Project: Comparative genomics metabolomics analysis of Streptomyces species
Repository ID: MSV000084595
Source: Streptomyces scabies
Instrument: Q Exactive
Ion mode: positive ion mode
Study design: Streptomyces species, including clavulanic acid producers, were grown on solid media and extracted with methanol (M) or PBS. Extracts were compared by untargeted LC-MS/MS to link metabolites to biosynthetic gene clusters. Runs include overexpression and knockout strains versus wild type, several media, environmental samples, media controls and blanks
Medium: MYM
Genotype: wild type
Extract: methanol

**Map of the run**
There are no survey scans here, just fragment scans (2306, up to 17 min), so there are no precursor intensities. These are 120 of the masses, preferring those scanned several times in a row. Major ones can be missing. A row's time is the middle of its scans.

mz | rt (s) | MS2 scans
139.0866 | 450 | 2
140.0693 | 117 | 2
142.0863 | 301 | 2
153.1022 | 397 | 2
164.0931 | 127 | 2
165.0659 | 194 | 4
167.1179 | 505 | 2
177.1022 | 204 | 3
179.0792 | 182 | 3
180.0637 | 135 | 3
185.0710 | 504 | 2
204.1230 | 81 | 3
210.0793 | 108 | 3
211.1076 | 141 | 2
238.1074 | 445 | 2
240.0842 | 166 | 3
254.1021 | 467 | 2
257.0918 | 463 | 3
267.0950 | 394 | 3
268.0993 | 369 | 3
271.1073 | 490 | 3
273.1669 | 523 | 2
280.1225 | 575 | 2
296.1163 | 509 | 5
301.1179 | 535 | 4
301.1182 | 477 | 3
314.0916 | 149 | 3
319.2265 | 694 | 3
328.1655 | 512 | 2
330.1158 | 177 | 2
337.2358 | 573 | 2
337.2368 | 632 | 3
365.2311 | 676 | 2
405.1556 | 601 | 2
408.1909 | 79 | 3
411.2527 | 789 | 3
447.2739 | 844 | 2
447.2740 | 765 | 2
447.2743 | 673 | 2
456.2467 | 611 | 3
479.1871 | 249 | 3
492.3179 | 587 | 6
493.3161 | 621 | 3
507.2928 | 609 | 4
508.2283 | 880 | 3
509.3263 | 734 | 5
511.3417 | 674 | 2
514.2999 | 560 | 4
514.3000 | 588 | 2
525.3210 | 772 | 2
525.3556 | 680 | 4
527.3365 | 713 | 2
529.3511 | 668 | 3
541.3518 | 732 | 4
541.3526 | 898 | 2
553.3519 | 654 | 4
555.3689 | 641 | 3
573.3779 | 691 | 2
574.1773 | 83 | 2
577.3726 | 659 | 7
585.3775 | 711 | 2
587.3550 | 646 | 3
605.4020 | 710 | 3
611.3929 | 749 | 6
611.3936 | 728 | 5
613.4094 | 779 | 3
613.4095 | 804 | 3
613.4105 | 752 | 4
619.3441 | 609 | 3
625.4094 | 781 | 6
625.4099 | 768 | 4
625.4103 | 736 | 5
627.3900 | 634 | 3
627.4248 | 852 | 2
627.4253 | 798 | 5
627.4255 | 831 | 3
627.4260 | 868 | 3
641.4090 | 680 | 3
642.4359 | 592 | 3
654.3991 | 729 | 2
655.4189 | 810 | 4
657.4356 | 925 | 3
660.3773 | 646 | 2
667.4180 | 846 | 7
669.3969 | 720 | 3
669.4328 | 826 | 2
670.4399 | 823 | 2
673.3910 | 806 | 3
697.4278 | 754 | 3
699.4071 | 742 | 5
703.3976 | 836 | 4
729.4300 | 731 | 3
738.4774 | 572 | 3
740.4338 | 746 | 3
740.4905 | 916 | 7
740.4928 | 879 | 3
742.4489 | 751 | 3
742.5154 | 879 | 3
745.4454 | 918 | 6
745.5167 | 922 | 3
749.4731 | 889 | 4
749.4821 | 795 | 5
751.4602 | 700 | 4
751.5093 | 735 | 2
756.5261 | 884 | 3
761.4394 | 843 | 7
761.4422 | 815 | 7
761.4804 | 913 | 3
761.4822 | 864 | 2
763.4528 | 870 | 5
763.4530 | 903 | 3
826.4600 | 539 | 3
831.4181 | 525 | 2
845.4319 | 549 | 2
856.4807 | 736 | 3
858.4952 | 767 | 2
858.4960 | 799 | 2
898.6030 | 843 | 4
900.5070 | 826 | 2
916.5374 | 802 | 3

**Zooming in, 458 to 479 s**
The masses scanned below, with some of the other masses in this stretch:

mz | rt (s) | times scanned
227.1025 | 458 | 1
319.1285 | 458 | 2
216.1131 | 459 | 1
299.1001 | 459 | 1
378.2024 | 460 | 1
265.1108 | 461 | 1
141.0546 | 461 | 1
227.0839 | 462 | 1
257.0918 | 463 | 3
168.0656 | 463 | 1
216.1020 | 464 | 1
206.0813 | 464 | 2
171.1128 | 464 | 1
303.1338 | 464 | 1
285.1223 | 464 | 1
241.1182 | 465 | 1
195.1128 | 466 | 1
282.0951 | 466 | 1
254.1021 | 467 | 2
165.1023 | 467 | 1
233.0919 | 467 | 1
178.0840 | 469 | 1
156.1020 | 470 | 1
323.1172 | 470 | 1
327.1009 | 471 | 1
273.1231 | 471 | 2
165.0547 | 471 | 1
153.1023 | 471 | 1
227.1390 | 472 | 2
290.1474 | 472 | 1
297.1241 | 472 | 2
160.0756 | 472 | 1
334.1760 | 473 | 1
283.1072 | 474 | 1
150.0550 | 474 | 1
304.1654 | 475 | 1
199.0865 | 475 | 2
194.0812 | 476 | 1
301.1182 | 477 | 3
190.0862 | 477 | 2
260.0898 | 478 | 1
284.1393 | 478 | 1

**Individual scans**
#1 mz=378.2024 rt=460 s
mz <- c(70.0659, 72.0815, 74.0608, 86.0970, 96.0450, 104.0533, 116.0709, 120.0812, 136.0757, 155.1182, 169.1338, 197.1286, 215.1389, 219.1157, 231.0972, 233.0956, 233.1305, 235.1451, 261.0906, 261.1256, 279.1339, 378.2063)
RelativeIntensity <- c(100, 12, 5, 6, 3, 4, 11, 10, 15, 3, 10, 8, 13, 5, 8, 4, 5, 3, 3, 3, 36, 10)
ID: C19H28N3O5+; most likely C19H27N3O5 as [M+H]+. No structure assigned. Likely class: Carboxylic acids and derivatives. This scan alone may not settle the call.
Candidates for C19H27N3O5 [M+H]+, with the chance of each:
  Val-Tyr-Pro, CC(C)C(N)C(=O)NC(Cc1ccc(O)cc1)C(=O)N1CCCC1C(=O)O 22%
  Tyr-Val-Pro, CC(C)C(NC(=O)C(N)Cc1ccc(O)cc1)C(=O)N1CCCC1C(=O)O 16%
  not listed 62%
Peaks:
  70.0659 = C4H8N+
  72.0815 = C4H10N+
  74.0608 = C3H8NO+
  86.0970 = C5H12N+
  116.0709 = C5H10NO2+
  120.0812 = C8H10N+
  136.0757 = C8H10NO+
  169.1338 = C9H17N2O+
  197.1286 = C10H17N2O2+
  215.1389 = C10H19N2O3+
  231.0972 = C9H15N2O5+
  279.1339 = C14H19N2O4+
  378.2063 = C19H28N3O5+ precursor

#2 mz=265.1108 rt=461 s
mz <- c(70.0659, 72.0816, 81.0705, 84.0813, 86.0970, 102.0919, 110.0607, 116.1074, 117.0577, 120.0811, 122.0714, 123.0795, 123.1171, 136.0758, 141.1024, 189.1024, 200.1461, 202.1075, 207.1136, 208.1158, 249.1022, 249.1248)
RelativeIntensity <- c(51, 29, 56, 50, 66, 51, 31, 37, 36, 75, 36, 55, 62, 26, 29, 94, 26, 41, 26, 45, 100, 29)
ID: Small ions: 136.0758 C8H10NO+, 123.1171 C9H15+, 122.0714 C6H8N3+, 120.0811 C8H10N+, 110.0607 C6H8NO+, 84.0813 C5H10N+. Possible markers: 136.0758 (tyrosine immonium), 120.0811 (phenylalanine immonium), 84.0813 (lysine or pipecolate immonium).

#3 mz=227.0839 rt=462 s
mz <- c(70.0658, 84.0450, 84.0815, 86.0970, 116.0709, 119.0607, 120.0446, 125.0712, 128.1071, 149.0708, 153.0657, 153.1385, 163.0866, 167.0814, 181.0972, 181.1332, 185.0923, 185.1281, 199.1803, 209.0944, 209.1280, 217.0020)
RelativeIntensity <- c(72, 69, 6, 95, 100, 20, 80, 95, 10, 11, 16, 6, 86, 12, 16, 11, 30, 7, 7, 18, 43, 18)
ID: Small ions: 167.0814 C8H11N2O2+, 153.0657 C7H9N2O2+, 149.0708 C8H9N2O+, 128.1071 C7H14NO+, 125.0712 C6H9N2O+, 119.0607 C7H7N2+, 116.0709 C5H10NO2+, 86.0970 C5H12N+. Possible markers: 86.0970 (leucine or isoleucine immonium).

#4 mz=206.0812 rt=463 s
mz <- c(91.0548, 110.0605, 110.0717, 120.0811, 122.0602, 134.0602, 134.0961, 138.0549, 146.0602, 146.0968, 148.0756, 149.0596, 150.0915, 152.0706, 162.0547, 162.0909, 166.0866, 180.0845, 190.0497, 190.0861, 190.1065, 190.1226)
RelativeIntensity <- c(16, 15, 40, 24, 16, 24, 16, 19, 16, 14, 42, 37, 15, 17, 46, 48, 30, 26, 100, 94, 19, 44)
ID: Composition C11H12NO3+; not identified further.
Peaks:
  91.0548 = C7H7+
  110.0605 = C6H8NO+
  120.0811 = C8H10N+
  122.0602 = C7H8NO+
  134.0602 = C8H8NO+
  134.0961 = C9H12N+
  138.0549 = C7H8NO2+
  146.0602 = C9H8NO+
  148.0756 = C9H10NO+
  149.0596 = C9H9O2+
  150.0915 = C9H12NO+
  152.0706 = C8H10NO2+
  162.0547 = C9H8NO2+
  162.0909 = C10H12NO+
  190.0497 = C10H8NO3+

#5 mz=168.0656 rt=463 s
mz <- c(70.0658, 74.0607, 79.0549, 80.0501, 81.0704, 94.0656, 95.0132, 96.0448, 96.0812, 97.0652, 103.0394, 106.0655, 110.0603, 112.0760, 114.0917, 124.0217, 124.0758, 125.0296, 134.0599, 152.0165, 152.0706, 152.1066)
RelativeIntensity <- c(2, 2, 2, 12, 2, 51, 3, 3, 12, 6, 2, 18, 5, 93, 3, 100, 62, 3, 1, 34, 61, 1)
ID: Composition C8H10NO3+; not identified further.
Peaks:
  80.0501 = C5H6N+
  94.0656 = C6H8N+
  96.0812 = C6H10N+
  97.0652 = C6H9O+
  106.0655 = C7H8N+
  110.0603 = C6H8NO+
  112.0760 = C6H10NO+
  124.0758 = C7H10NO+

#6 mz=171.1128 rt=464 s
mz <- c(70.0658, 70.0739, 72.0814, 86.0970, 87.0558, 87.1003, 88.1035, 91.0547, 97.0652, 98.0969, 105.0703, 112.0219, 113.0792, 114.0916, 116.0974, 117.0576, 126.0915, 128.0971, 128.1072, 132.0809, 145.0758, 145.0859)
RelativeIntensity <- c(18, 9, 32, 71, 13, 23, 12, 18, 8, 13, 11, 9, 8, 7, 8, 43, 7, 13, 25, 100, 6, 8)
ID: C8H15N2O2+; most likely C8H14N2O2 as [M+H]+. No structure assigned.
Peaks:
  70.0658 = C4H8N+
  72.0814 = C4H10N+
  86.0970 = C5H12N+
  87.0558 = C3H7N2O+
  91.0547 = C7H7+
  97.0652 = C6H9O+
  98.0969 = C6H12N+
  114.0916 = C6H12NO+
  117.0576 = C8H7N+•
  126.0915 = C7H12NO+
  128.1072 = C7H14NO+

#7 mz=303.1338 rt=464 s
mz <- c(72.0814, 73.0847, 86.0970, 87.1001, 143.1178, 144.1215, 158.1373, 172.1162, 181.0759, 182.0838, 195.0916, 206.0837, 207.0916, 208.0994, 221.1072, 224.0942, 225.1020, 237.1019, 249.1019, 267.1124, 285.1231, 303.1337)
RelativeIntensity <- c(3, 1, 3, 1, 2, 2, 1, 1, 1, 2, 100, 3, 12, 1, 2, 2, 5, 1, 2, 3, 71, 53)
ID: Tentatively Aspergillspin B, OCC(O)C(O)CC(O)c1nccc2c1[nH]c1ccccc12 (C16H18N2O4, [M+H]+). Likely class: Harmala alkaloids.
Candidates for C16H18N2O4 [M+H]+, with the chance of each:
  Aspergillspin B, OCC(O)C(O)CC(O)c1nccc2c1[nH]c1ccccc12 62%
  not listed 38%
Peaks:
  195.0916 = C13H11N2+
  207.0916 = C14H11N2+
  225.1020 = C14H13N2O+
  285.1231 = C16H17N2O3+
  303.1337 = C16H19N2O4+ precursor

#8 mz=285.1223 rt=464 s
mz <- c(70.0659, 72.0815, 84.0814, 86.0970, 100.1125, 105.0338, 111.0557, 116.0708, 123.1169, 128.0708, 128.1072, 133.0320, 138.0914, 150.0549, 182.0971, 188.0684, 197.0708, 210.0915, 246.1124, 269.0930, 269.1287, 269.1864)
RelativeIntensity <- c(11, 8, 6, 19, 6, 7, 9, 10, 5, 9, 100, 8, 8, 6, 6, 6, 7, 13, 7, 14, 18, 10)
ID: Ion formula probably C16H17N2O3+. This scan alone may not settle the call.

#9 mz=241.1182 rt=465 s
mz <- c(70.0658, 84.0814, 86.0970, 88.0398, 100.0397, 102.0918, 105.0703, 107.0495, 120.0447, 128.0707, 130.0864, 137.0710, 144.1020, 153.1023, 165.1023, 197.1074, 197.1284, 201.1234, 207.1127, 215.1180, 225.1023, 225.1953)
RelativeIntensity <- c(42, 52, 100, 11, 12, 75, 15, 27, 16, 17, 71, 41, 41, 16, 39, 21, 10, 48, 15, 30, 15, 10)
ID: Ion formula probably C11H17N2O4+.
Peaks:
  70.0658 = C4H8N+
  84.0814 = C5H10N+
  86.0970 = C5H12N+
  88.0398 = C3H6NO2+
  100.0397 = C4H6NO2+
  102.0918 = C5H12NO+
  105.0703 = C8H9+
  107.0495 = C7H7O+
  120.0447 = C7H6NO+
  128.0707 = C6H10NO2+
  130.0864 = C6H12NO2+
  137.0710 = C7H9N2O+
  144.1020 = C7H14NO2+
  153.1023 = C8H13N2O+
  165.1023 = C9H13N2O+
  197.1284 = C10H17N2O2+

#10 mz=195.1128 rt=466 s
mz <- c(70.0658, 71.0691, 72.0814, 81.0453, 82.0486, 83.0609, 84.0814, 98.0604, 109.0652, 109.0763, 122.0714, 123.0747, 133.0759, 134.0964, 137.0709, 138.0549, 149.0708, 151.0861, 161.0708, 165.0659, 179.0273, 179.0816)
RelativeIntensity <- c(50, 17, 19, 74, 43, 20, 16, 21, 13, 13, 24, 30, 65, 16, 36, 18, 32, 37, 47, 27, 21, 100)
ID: Ion formula probably C10H15N2O2+.
Peaks:
  70.0658 = C4H8N+
  72.0814 = C4H10N+
  81.0453 = C4H5N2+
  83.0609 = C4H7N2+
  84.0814 = C5H10N+
  98.0604 = C5H8NO+
  109.0652 = C7H9O+
  109.0763 = C6H9N2+
  133.0759 = C8H9N2+
  134.0964 = C9H12N+
  137.0709 = C7H9N2O+
  138.0549 = C7H8NO2+
  149.0708 = C8H9N2O+
  151.0861 = C8H11N2O+
  161.0708 = C9H9N2O+
  165.0659 = C8H9N2O2+
  179.0816 = C9H11N2O2+

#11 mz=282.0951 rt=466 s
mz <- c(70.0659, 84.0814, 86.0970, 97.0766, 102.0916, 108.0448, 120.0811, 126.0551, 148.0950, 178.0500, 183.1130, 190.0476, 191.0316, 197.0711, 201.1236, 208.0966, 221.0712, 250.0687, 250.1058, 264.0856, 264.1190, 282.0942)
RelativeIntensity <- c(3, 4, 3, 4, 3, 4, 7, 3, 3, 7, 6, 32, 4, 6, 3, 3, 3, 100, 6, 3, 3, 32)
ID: Mass differences fit CH4O to 250.0687. Small ions: 120.0811 C8H10N+.

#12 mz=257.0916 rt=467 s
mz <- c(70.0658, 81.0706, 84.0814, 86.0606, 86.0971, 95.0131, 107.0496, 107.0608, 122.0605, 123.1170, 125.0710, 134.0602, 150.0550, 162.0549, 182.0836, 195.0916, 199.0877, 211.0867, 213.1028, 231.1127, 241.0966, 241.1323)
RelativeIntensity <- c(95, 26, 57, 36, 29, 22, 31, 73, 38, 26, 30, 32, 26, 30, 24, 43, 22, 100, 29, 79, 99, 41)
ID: Mass differences fit CO2 to 213.1028, CH2O2 to 211.0867. Small ions: 125.0710 C6H9N2O+, 122.0605 C7H8NO+, 107.0608 C6H7N2+, 107.0496 C7H7O+, 95.0131 C5H3O2+, 86.0606 C4H8NO+, 84.0814 C5H10N+. Possible markers: 84.0814 (lysine or pipecolate immonium).

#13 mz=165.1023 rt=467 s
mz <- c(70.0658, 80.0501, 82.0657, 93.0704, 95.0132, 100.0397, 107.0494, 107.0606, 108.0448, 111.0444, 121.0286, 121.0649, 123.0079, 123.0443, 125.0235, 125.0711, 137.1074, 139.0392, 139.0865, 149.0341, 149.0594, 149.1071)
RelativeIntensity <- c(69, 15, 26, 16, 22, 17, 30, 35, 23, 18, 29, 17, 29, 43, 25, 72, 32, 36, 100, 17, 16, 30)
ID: Ion formula probably C9H13N2O+.
Peaks:
  70.0658 = C4H8N+
  80.0501 = C5H6N+
  82.0657 = C5H8N+
  93.0704 = C7H9+
  107.0494 = C7H7O+
  107.0606 = C6H7N2+
  108.0448 = C6H6NO+
  121.0649 = C8H9O+
  125.0711 = C6H9N2O+
  137.1074 = C8H13N2+
  139.0865 = C7H11N2O+

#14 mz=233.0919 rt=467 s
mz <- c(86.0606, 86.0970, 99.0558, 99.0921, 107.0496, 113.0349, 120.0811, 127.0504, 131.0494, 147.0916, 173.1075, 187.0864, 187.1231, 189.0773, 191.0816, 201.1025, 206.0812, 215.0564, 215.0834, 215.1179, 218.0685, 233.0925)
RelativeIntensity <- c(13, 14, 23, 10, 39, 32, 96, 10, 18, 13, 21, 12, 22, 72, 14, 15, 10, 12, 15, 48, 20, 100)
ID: Ion formula probably C12H13N2O3+.
Peaks:
  86.0606 = C4H8NO+
  99.0558 = C4H7N2O+
  107.0496 = C7H7O+
  113.0349 = C4H5N2O2+
  120.0811 = C8H10N+
  127.0504 = C5H7N2O2+
  131.0494 = C9H7O+
  147.0916 = C9H11N2+
  187.0864 = C11H11N2O+
  206.0812 = C11H12NO3+
  218.0685 = C11H10N2O3+•
  233.0925 = C12H13N2O3+ precursor

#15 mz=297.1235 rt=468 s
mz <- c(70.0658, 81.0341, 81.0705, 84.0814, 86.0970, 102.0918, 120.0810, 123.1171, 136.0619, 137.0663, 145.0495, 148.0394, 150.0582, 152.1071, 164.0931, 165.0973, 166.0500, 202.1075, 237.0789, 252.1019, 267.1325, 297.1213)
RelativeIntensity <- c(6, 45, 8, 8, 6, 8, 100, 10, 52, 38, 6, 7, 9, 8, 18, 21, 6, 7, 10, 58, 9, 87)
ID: Mass differences fit CH3NO to 252.1019. Small ions: 164.0931 C7H10N5+, 136.0619 C5H6N5+, 123.1171 C9H15+, 120.0810 C8H10N+, 102.0918 C5H12NO+, 86.0970 C5H12N+. Possible markers: 136.0619 (protonated adenine), 120.0810 (phenylalanine immonium).

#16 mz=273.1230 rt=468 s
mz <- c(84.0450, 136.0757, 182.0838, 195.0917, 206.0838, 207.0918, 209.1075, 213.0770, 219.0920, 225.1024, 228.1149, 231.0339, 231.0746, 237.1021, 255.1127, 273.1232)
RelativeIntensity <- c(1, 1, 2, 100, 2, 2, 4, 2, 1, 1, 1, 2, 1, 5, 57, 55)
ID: C15H17N2O3+; most likely C15H16N2O3 as [M+H]+. No structure assigned. Likely class: Harmala alkaloids.
Candidates for C15H16N2O3 [M+H]+, with the chance of each:
  4-(9H-Pyrido[3,4-b]indol-1-yl)-1,2,4-butanetriol, OCC(O)CC(O)c1nccc2c1[nH]c1ccccc12 37%
  not listed 63%
Peaks:
  195.0917 = C13H11N2+
  209.1075 = C14H13N2+
  237.1021 = C15H13N2O+
  255.1127 = C15H15N2O2+
  273.1232 = C15H17N2O3+ precursor

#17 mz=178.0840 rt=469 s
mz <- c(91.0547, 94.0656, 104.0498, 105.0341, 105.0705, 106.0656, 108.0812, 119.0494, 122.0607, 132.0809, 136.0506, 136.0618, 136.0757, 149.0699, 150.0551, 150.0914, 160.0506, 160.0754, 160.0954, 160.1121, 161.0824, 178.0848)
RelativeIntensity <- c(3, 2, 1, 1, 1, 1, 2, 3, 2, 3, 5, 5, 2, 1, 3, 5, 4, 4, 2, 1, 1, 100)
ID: Composition C8H13NNaO2+; not identified further. Another ion of the same compound would help confirm this.
Peaks:
  91.0547 = C7H7+
  94.0656 = C6H8N+
  104.0498 = C7H6N+
  105.0341 = C7H5O+
  105.0705 = C8H9+
  106.0656 = C7H8N+
  108.0812 = C7H10N+
  119.0494 = C8H7O+
  122.0607 = C7H8NO+
  136.0757 = C8H10NO+
  178.0848 = C8H13NNaO2+ precursor

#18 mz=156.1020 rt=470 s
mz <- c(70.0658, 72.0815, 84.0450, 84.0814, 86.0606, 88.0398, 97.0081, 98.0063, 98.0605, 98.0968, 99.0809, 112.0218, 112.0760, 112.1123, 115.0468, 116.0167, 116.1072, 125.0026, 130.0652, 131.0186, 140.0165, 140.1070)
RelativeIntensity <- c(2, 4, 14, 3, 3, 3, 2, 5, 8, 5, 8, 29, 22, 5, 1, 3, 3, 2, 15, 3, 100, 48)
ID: Composition C8H14NO2+; not identified further. Much of the strong signal is not assigned to this ion.

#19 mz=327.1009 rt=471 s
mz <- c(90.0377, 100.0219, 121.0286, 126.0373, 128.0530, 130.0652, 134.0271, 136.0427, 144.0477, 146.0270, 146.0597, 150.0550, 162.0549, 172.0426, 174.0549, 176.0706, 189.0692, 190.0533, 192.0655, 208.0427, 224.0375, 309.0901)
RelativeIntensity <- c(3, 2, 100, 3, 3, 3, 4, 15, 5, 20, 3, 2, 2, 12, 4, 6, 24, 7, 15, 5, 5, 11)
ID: C14H19N2O5S+; most likely C14H18N2O5S as [M+H]+. No structure assigned.
Peaks:
  121.0286 = C7H5O2+
  136.0427 = C4H10NO2S+
  144.0477 = C6H10NOS+
  146.0270 = C5H8NO2S+
  172.0426 = C7H10NO2S+
  174.0549 = C10H8NO2+
  176.0706 = C10H10NO2+
  189.0692 = C7H13N2O2S+
  190.0533 = C7H12NO3S+
  192.0655 = C10H10NO3+
  208.0427 = C10H10NO2S+
  224.0375 = C10H10NO3S+
  309.0901 = C14H17N2O4S+

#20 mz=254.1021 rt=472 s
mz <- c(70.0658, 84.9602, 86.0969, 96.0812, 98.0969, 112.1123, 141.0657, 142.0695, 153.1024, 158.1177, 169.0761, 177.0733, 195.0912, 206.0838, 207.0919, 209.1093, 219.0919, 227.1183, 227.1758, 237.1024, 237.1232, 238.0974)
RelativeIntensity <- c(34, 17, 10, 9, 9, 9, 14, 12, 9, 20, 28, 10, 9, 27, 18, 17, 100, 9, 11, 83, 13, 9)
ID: Small ions: 112.1123 C7H14N+, 98.0969 C6H12N+, 96.0812 C6H10N+, 86.0969 C5H12N+.

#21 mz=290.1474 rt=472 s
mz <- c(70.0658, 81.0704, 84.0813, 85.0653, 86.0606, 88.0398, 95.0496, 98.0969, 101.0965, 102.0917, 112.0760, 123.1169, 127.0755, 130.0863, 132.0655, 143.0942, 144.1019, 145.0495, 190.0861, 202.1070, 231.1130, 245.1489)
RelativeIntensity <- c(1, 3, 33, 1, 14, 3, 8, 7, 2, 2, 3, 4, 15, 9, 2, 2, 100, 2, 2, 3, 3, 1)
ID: C13H21N3NaO3+; most likely C13H21N3O3 as [M+Na]+. No structure assigned. Another ion of the same compound would help confirm this.
Peaks:
  84.0813 = C5H10N+
  86.0606 = C4H8NO+
  95.0496 = C6H7O+
  98.0969 = C6H12N+
  127.0755 = C7H11O2+
  130.0863 = C6H12NO2+
  144.1019 = C7H14NO2+

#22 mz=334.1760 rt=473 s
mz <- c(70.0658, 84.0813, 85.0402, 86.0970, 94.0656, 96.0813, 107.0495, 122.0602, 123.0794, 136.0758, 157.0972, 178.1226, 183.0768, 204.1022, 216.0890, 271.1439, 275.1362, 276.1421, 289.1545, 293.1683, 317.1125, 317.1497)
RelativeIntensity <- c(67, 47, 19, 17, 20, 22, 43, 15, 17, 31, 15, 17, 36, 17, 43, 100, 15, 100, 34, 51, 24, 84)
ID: C17H24N3O4+; most likely C17H23N3O4 as [M+H]+. No structure assigned. This scan alone may not settle the call.
Candidates for C17H23N3O4 [M+H]+, with the chance of each:
  Ala-Pro-Phe, CC(N)C(=O)N1CCCC1C(=O)NC(Cc1ccccc1)C(=O)O 10%
  not listed 90%
Peaks:
  70.0658 = C4H8N+
  84.0813 = C5H10N+
  85.0402 = C3H5N2O+
  86.0970 = C5H12N+
  94.0656 = C6H8N+
  96.0813 = C6H10N+
  107.0495 = C7H7O+
  122.0602 = C7H8NO+
  123.0794 = C6H9N3+•
  136.0758 = C8H10NO+
  157.0972 = C7H13N2O2+
  178.1226 = C11H16NO+
  183.0768 = C8H11N2O3+
  204.1022 = C12H14NO2+
  216.0890 = C12H12N2O2+•
  271.1439 = C16H19N2O2+
  289.1545 = C16H21N2O3+
  317.1497 = C17H21N2O4+

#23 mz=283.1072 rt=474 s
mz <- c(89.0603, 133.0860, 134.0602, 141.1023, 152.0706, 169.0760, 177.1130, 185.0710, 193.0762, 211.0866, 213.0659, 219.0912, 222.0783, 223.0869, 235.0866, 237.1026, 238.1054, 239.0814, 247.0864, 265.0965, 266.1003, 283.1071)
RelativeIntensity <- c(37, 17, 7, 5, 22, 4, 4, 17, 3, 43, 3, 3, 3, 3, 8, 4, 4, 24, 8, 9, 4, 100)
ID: Reads as metal adduct ion.

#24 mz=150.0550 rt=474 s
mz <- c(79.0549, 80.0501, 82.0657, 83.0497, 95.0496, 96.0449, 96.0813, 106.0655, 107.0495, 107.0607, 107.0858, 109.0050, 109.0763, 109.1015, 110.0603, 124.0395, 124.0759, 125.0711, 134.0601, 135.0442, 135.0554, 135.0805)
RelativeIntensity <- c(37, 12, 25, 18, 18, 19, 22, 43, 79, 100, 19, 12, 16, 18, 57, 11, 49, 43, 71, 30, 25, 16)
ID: Composition C8H8NO2+; not identified further.

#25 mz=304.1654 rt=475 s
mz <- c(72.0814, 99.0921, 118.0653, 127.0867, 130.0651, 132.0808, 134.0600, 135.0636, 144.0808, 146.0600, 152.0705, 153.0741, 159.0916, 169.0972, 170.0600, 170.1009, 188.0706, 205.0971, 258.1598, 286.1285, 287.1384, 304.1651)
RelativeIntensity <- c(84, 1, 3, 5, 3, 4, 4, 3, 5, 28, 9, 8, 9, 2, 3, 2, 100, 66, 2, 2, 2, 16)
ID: Likely Val-trp, CC(C)C(N)C(=O)NC(Cc1c[nH]c2ccccc12)C(=O)O or a close isomer (C16H21N3O3, [M+H]+). Likely class: Carboxylic acids and derivatives.
Peaks:
  72.0814 = C4H10N+
  127.0867 = C6H11N2O+
  144.0808 = C10H10N+
  146.0600 = C9H8NO+
  152.0705 = C8H10NO2+
  159.0916 = C10H11N2+
  188.0706 = C11H10NO2+
  205.0971 = C11H13N2O2+
  304.1651 = C16H22N3O3+ precursor

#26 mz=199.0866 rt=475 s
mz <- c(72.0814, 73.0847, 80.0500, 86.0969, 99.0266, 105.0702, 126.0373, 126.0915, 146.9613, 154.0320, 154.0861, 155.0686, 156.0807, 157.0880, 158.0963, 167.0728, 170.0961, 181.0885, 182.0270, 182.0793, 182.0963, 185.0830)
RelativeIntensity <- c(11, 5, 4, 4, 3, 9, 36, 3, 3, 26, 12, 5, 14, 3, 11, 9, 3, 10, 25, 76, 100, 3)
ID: Composition C12H11N2O+; not identified further. This scan alone may not settle the call. Much of the strong signal is not assigned to this ion.

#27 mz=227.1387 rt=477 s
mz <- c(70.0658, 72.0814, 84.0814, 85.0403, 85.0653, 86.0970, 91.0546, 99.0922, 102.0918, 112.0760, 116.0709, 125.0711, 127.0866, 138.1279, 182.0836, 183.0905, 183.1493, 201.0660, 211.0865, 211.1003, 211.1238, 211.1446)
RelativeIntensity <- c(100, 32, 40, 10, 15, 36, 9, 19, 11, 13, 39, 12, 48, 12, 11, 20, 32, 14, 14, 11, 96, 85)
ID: C11H19N2O3+; most likely C11H18N2O3 as [M+H]+. No structure assigned. This scan alone may not settle the call.
Peaks:
  70.0658 = C4H8N+
  72.0814 = C4H10N+
  84.0814 = C5H10N+
  85.0403 = C3H5N2O+
  85.0653 = C5H9O+
  86.0970 = C5H12N+
  91.0546 = C7H7+
  99.0922 = C5H11N2+
  102.0918 = C5H12NO+
  112.0760 = C6H10NO+
  116.0709 = C5H10NO2+
  125.0711 = C6H9N2O+
  127.0866 = C6H11N2O+
  138.1279 = C9H16N+
  183.1493 = C10H19N2O+

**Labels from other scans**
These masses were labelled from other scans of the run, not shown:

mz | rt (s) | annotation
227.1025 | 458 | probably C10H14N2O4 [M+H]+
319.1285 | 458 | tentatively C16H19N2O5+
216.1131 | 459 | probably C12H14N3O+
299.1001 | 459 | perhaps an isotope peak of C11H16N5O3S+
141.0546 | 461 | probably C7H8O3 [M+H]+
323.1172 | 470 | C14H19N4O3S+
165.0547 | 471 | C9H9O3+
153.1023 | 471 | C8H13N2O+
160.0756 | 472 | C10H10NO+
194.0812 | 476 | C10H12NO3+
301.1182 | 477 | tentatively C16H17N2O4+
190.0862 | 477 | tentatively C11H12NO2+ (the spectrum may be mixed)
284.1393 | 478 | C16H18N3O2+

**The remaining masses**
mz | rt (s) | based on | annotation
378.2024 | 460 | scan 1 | probably C19H27N3O5 [M+H]+
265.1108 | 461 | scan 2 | unknown
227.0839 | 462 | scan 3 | unknown
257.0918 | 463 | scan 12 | unknown
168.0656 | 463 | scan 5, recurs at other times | C8H10NO3+ (perhaps background, or a peak's tail)
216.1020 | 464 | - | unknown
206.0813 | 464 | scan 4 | C11H12NO3+
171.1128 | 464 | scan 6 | probably C8H14N2O2 [M+H]+
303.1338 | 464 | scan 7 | tentatively Aspergillspin B, C16H18N2O4 [M+H]+
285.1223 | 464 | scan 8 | tentatively C16H17N2O3+
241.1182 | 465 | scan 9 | tentatively C11H17N2O4+
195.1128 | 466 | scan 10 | tentatively C10H15N2O2+
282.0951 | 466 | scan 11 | unknown
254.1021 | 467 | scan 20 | unknown
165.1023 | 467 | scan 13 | tentatively C9H13N2O+
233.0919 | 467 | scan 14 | tentatively C12H13N2O3+
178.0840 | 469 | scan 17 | probably C8H13NNaO2+
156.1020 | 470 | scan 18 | probably C8H14NO2+ (the spectrum may be mixed)
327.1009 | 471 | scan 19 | probably C14H18N2O5S [M+H]+
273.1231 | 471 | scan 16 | probably C15H16N2O3 [M+H]+
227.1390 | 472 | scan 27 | probably C11H18N2O3 [M+H]+
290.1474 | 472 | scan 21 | probably C13H21N3O3 [M+Na]+
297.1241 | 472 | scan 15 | unknown
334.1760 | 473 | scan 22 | probably C17H23N3O4 [M+H]+
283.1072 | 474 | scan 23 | probably a metal adduct ion
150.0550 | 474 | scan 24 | probably C8H8NO2+
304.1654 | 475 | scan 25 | likely Val-trp or an isomer, C16H21N3O3 [M+H]+
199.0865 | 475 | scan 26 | probably C12H11N2O+ (the spectrum may be mixed)
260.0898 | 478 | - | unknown